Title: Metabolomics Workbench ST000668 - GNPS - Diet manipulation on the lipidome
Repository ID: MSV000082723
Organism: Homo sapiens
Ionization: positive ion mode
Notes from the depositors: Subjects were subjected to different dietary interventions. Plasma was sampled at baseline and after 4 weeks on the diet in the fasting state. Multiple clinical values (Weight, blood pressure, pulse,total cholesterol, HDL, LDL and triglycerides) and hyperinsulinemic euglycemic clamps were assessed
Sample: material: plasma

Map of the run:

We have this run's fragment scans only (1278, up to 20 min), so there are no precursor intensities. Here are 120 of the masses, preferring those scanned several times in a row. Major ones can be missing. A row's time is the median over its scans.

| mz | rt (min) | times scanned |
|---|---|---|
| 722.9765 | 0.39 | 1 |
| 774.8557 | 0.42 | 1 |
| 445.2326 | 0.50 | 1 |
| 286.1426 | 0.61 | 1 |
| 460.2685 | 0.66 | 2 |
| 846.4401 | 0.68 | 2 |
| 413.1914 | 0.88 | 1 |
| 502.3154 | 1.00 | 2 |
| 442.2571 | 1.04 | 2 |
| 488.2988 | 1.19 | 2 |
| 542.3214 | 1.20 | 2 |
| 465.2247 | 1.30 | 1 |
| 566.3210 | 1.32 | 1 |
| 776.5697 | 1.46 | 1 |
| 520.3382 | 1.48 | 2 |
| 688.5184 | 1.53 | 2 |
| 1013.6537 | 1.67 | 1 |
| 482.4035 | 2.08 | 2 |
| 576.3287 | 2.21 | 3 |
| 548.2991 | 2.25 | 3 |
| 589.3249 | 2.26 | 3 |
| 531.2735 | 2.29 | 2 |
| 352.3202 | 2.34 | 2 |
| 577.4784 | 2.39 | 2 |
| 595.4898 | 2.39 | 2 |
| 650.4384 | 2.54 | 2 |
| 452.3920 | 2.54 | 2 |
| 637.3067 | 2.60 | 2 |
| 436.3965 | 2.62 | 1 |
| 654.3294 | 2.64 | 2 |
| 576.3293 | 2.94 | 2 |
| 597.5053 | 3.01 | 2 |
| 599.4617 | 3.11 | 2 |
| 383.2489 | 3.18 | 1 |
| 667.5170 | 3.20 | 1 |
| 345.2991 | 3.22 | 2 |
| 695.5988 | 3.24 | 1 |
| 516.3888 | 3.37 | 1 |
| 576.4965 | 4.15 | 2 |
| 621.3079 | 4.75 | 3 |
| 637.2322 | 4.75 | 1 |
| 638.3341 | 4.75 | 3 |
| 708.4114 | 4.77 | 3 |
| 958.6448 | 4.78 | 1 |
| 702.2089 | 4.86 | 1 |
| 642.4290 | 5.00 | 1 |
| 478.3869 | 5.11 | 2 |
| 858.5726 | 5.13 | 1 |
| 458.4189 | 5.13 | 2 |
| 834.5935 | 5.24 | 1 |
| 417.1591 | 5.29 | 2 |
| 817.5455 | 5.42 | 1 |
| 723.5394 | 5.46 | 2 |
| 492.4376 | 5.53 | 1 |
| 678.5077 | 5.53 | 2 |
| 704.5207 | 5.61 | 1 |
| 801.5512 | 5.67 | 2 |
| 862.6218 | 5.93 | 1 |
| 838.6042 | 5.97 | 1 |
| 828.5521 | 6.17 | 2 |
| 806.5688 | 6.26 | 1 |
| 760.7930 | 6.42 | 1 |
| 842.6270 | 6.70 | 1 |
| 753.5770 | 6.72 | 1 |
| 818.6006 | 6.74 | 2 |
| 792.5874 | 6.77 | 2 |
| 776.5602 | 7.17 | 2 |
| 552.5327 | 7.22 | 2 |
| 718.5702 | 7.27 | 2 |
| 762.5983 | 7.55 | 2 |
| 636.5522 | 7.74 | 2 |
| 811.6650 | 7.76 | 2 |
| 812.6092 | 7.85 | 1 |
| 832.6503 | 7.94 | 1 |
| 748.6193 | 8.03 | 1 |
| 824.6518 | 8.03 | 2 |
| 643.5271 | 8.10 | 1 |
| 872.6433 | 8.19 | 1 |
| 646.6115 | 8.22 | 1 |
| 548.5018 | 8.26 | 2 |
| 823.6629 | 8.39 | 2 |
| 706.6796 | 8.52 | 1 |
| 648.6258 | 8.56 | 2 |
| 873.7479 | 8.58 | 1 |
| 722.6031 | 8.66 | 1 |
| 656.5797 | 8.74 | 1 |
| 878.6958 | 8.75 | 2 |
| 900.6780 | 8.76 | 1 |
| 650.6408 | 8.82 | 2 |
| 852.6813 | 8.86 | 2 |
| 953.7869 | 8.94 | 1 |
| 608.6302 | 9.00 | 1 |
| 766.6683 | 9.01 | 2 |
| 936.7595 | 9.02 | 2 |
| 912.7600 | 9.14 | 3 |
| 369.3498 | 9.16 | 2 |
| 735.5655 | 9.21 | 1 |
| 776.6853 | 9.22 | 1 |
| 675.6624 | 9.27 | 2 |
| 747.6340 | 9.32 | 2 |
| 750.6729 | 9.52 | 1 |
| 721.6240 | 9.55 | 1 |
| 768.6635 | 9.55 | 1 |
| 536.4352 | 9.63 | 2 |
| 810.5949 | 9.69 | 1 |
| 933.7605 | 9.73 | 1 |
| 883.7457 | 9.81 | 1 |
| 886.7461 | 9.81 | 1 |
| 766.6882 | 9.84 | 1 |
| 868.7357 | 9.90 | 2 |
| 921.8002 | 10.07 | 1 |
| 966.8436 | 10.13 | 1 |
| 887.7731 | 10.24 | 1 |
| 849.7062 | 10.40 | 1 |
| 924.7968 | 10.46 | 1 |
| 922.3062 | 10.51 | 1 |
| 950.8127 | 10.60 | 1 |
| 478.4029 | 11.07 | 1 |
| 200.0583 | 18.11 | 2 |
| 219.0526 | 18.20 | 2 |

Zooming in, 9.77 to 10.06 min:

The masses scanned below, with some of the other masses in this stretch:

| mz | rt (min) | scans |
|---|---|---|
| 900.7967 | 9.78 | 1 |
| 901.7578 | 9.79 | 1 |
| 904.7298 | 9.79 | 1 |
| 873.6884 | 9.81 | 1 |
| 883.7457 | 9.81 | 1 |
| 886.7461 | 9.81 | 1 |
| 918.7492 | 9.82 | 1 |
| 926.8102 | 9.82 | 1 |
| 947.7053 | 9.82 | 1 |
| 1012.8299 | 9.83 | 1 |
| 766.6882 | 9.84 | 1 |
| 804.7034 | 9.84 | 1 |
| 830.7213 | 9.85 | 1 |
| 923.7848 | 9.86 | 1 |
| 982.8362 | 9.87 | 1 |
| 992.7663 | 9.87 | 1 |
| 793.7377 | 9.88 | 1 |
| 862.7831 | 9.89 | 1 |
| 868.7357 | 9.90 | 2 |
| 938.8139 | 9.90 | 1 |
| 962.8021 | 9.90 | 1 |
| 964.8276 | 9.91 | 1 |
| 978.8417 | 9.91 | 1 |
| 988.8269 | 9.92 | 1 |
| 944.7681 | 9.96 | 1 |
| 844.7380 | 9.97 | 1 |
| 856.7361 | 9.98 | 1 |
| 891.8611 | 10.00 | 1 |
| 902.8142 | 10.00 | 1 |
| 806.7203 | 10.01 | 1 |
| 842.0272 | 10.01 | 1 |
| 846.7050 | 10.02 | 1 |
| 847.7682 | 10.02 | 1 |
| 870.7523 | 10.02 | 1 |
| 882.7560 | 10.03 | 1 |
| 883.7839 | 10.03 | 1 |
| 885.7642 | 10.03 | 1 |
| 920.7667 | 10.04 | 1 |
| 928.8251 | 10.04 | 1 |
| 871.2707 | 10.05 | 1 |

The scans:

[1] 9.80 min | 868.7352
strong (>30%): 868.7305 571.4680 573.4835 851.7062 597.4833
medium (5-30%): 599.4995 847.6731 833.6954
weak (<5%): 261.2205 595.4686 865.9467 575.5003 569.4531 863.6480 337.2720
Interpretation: Lipid: TG 52:6 (C55H94O6, [M+NH4]+).
Peak formulas, by exact mass: 868.7305 C55H98NO6+ (precursor) | 851.7062 C55H95O6+ (NH3 lost) | 833.6954 C55H93O5+ (H2O + NH3 lost) | 599.4995 C39H67O4+ | 597.4833 C39H65O4+ | 595.4686 C39H63O4+ | 575.5003 C37H67O4+ | 573.4835 C37H65O4+ | 571.4680 C37H63O4+ | 569.4531 C37H61O4+ | 261.2205 C18H29O+

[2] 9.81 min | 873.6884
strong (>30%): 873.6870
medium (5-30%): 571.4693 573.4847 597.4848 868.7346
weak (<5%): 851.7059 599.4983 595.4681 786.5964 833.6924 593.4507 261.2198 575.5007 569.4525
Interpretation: Tentative composition C55H94NaO6+.

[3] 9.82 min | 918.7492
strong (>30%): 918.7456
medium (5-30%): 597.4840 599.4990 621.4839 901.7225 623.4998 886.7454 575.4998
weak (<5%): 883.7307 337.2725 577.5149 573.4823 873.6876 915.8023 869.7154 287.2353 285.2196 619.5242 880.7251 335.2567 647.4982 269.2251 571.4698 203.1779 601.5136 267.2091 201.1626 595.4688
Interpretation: Level 3: TG 56:9 | C59H96O6 | [M+NH4]+. Sum composition; the individual chains are not resolved.
Peak formulas, by exact mass: 918.7456 C59H100NO6+ (precursor) | 901.7225 C59H97O6+ (NH3 lost) | 647.4982 C43H67O4+ | 623.4998 C41H67O4+ | 621.4839 C41H65O4+ | 619.5242 C39H71O5+ | 599.4990 C39H67O4+ | 597.4840 C39H65O4+ | 577.5149 C37H69O4+ | 575.4998 C37H67O4+ | 573.4823 C37H65O4+ | 337.2725 C21H37O3+ | 335.2567 C21H35O3+ | 287.2353 C20H31O+ | 285.2196 C20H29O+ | 269.2251 C20H29+

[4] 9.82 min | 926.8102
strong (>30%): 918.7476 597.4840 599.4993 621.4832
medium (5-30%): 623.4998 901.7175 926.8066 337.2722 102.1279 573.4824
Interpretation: Composition C59H108NO6+; not identified further. A better scan would help confirm this. Some main peaks are unassigned, so the spectrum may be mixed.

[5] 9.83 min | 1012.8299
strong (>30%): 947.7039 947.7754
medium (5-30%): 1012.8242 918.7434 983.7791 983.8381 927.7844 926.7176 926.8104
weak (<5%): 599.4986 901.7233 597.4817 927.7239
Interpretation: Tentative composition C66H110NO6+. Some main peaks are unassigned, so the spectrum may be mixed.

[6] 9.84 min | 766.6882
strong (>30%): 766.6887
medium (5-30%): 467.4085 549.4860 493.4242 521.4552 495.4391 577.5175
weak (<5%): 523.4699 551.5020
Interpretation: Level 3: TG 44:1 | C47H88O6 | [M+NH4]+. Sum composition; the individual chains are not resolved.
Peak formulas, by exact mass: 766.6887 C47H92NO6+ (precursor) | 577.5175 C37H69O4+ | 549.4860 C35H65O4+ | 523.4699 C33H63O4+ | 521.4552 C33H61O4+ | 495.4391 C31H59O4+ | 493.4242 C31H57O4+ | 467.4085 C29H55O4+

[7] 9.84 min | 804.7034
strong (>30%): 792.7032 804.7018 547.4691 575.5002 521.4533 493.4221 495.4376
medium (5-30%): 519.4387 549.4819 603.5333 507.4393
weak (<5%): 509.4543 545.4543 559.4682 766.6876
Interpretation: Composition C50H94NO6+; not identified further. Confidence 0.99.
Peak formulas, by exact mass: 804.7018 C50H94NO6+ (precursor) | 603.5333 C39H71O4+ | 575.5002 C37H67O4+ | 547.4691 C35H63O4+ | 521.4533 C33H61O4+ | 519.4387 C33H59O4+ | 509.4543 C32H61O4+ | 507.4393 C32H59O4+ | 495.4376 C31H59O4+ | 493.4221 C31H57O4+

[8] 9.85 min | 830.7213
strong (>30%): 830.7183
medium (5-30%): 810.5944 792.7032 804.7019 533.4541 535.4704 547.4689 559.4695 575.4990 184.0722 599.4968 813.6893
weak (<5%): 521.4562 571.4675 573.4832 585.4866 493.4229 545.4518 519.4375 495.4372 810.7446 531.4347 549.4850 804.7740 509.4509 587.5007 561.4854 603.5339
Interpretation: Tentative composition C52H96NO6+. Confidence 0.86.
Peak formulas, by exact mass: 830.7183 C52H96NO6+ (precursor) | 813.6893 C52H93O6+ (NH3 lost) | 804.7019 C50H94NO6+ (C2H2 lost) | 792.7032 C49H94NO6+ (C3H2 lost) | 603.5339 C39H71O4+ | 587.5007 C38H67O4+ | 585.4866 C38H65O4+ | 575.4990 C37H67O4+ | 573.4832 C37H65O4+ | 571.4675 C37H63O4+ | 561.4854 C36H65O4+ | 559.4695 C36H63O4+ | 549.4850 C35H65O4+ | 547.4689 C35H63O4+ | 545.4518 C35H61O4+ | 535.4704 C34H63O4+ | 533.4541 C34H61O4+ | 521.4562 C33H61O4+ | 519.4375 C33H59O4+ | 495.4372 C31H59O4+ | 493.4229 C31H57O4+

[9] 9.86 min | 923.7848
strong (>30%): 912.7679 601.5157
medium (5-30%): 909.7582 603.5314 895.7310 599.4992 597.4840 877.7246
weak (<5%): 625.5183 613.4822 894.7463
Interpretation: Tentative composition C59H104NO6+. The selected precursor is its M+1 isotope peak.

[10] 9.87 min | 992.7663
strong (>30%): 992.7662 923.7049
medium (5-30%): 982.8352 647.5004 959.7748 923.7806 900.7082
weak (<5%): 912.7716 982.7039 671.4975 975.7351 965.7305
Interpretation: Tentative composition C65H102NO6+. Confidence 0.77.
Peak formulas, by exact mass: 992.7662 C65H102NO6+ (precursor) | 975.7351 C65H99O6+ (NH3 lost) | 923.7049 C61H95O6+ (C4H7N lost) | 900.7082 C58H94NO6+ (C7H8 lost) | 671.4975 C45H67O4+ | 647.5004 C43H67O4+

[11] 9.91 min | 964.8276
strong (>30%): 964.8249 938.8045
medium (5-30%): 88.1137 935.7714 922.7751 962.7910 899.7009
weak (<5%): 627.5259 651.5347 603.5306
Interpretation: Tentative composition C62H110NO6+. A better scan would help confirm this. Some main peaks are unassigned, so the spectrum may be mixed.

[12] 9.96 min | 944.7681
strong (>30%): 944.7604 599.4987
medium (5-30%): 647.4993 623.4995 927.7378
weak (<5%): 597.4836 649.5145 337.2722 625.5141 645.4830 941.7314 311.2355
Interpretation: Lipid: TG 58:10 (C61H98O6, [M+NH4]+). Sum composition; the individual chains are not resolved.
Peak formulas, by exact mass: 944.7604 C61H102NO6+ (precursor) | 927.7378 C61H99O6+ (NH3 lost) | 649.5145 C43H69O4+ | 647.4993 C43H67O4+ | 645.4830 C43H65O4+ | 625.5141 C41H69O4+ | 623.4995 C41H67O4+ | 599.4987 C39H67O4+ | 597.4836 C39H65O4+ | 337.2722 C21H37O3+ | 311.2355 C22H31O+

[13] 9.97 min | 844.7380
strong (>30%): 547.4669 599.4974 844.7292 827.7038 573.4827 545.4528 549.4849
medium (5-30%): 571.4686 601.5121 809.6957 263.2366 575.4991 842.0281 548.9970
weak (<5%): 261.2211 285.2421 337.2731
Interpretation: triacylglycerol; TG 50:4; C53H94O6; [M+NH4]+.
Peak formulas, by exact mass: 844.7292 C53H98NO6+ (precursor) | 809.6957 C53H93O5+ (H2O + NH3 lost) | 599.4974 C39H67O4+ | 575.4991 C37H67O4+ | 573.4827 C37H65O4+ | 571.4686 C37H63O4+ | 549.4849 C35H65O4+ | 547.4669 C35H63O4+ | 545.4528 C35H61O4+ | 263.2366 C18H31O+ | 261.2211 C18H29O+

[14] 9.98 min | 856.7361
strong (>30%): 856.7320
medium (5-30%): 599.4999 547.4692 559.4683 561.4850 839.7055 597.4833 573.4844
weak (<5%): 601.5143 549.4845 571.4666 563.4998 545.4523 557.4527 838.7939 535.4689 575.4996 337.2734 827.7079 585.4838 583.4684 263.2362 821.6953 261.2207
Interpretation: Lipid: TG 51:5 (C54H94O6, [M+NH4]+). Sum composition; the individual chains are not resolved.
Peak formulas, by exact mass: 856.7320 C54H98NO6+ (precursor) | 839.7055 C54H95O6+ (NH3 lost) | 827.7079 C53H95O6+ (CH3N lost) | 601.5143 C39H69O4+ | 599.4999 C39H67O4+ | 597.4833 C39H65O4+ | 585.4838 C38H65O4+ | 583.4684 C38H63O4+ | 575.4996 C37H67O4+ | 573.4844 C37H65O4+ | 571.4666 C37H63O4+ | 563.4998 C36H67O4+ | 561.4850 C36H65O4+ | 559.4683 C36H63O4+ | 557.4527 C36H61O4+ | 549.4845 C35H65O4+ | 547.4692 C35H63O4+ | 545.4523 C35H61O4+ | 535.4689 C34H63O4+ | 337.2734 C21H37O3+

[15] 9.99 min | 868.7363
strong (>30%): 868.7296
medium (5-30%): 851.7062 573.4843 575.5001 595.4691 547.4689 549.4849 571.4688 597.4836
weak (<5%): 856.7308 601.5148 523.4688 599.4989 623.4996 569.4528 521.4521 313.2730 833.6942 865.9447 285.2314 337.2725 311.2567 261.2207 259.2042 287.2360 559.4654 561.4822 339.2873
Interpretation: Composition C55H98NO6+; not identified further. Confidence 0.98.
Peak formulas, by exact mass: 868.7296 C55H98NO6+ (precursor) | 851.7062 C55H95O6+ (NH3 lost) | 833.6942 C55H93O5+ (H2O + NH3 lost) | 623.4996 C41H67O4+ | 601.5148 C39H69O4+ | 599.4989 C39H67O4+ | 597.4836 C39H65O4+ | 595.4691 C39H63O4+ | 575.5001 C37H67O4+ | 573.4843 C37H65O4+ | 571.4688 C37H63O4+ | 569.4528 C37H61O4+ | 561.4822 C36H65O4+ | 549.4849 C35H65O4+ | 547.4689 C35H63O4+ | 523.4688 C33H63O4+ | 521.4521 C33H61O4+ | 339.2873 C21H39O3+ | 337.2725 C21H37O3+ | 313.2730 C19H37O3+ | 311.2567 C19H35O3+ | 287.2360 C20H31O+ | 261.2207 C18H29O+ | 259.2042 C18H27O+

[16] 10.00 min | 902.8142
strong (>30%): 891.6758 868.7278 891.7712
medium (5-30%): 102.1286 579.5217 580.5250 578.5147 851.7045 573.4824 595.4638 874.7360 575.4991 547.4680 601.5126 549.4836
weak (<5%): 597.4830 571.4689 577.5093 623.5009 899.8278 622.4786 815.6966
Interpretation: Tentative composition C57H108NO6+.

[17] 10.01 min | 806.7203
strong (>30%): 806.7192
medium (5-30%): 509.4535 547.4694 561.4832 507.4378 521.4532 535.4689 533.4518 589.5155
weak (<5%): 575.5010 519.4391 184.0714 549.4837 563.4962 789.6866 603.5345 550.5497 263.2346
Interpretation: [M+NH4]+ of TG 47:2, C50H92O6 (rule-based lipid annotation).
Peak formulas, by exact mass: 806.7192 C50H96NO6+ (precursor) | 589.5155 C38H69O4+ | 575.5010 C37H67O4+ | 561.4832 C36H65O4+ | 549.4837 C35H65O4+ | 547.4694 C35H63O4+ | 535.4689 C34H63O4+ | 533.4518 C34H61O4+ | 521.4532 C33H61O4+ | 519.4391 C33H59O4+ | 509.4535 C32H61O4+ | 507.4378 C32H59O4+

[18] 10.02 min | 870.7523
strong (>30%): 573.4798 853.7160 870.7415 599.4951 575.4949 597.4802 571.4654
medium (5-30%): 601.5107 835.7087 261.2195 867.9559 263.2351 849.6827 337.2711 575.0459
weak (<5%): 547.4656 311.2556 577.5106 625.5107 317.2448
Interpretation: Composition C55H100NO6+; not identified further. A better scan would help confirm this.

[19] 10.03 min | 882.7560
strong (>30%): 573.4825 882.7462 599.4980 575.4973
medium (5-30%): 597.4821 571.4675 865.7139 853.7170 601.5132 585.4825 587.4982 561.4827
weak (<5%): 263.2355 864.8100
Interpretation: triacylglycerol; TG 53:6; C56H96O6; [M+NH4]+. Sum composition; the individual chains are not resolved.
Peak formulas, by exact mass: 882.7462 C56H100NO6+ (precursor) | 601.5132 C39H69O4+ | 599.4980 C39H67O4+ | 597.4821 C39H65O4+ | 587.4982 C38H67O4+ | 585.4825 C38H65O4+ | 573.4825 C37H65O4+ | 571.4675 C37H63O4+ | 561.4827 C36H65O4+

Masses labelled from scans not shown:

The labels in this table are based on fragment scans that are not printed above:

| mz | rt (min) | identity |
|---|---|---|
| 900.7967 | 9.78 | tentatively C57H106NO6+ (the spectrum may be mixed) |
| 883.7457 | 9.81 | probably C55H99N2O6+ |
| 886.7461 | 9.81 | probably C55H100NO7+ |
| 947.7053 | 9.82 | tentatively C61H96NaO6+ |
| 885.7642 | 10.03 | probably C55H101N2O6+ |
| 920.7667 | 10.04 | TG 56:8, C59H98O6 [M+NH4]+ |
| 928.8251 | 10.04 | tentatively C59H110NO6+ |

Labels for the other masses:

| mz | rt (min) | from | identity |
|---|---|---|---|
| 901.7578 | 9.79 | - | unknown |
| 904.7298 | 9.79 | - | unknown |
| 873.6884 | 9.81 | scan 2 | tentatively C55H94NaO6+ |
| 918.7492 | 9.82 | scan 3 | TG 56:9, C59H96O6 [M+NH4]+ |
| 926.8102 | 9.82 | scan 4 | probably C59H108NO6+ (the spectrum may be mixed) |
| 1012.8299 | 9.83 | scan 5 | tentatively C66H110NO6+ (the spectrum may be mixed) |
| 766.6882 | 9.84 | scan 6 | TG 44:1, C47H88O6 [M+NH4]+ |
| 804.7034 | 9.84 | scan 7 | C50H94NO6+ |
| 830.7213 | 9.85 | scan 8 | tentatively C52H96NO6+ |
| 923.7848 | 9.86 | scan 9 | perhaps an isotope peak of C59H104NO6+ |
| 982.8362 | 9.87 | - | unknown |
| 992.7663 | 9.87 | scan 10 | tentatively C65H102NO6+ |
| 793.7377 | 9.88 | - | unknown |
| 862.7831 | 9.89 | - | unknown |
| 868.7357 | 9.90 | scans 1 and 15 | TG 52:6, C55H94O6 [M+NH4]+ |
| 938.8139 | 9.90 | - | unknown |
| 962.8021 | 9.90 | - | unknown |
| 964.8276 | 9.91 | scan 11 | tentatively C62H110NO6+ (the spectrum may be mixed) |
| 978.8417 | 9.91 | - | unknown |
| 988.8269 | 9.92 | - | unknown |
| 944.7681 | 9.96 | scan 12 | TG 58:10, C61H98O6 [M+NH4]+ |
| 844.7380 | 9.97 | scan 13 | TG 50:4, C53H94O6 [M+NH4]+ |
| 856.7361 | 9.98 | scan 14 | TG 51:5, C54H94O6 [M+NH4]+ |
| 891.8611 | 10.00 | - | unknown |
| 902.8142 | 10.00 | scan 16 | tentatively C57H108NO6+ |
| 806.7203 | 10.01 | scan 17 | TG 47:2, C50H92O6 [M+NH4]+ |
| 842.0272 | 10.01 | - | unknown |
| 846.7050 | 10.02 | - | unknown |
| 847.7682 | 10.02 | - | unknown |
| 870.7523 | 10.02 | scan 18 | probably C55H100NO6+ |
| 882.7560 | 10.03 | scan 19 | TG 53:6, C56H96O6 [M+NH4]+ |
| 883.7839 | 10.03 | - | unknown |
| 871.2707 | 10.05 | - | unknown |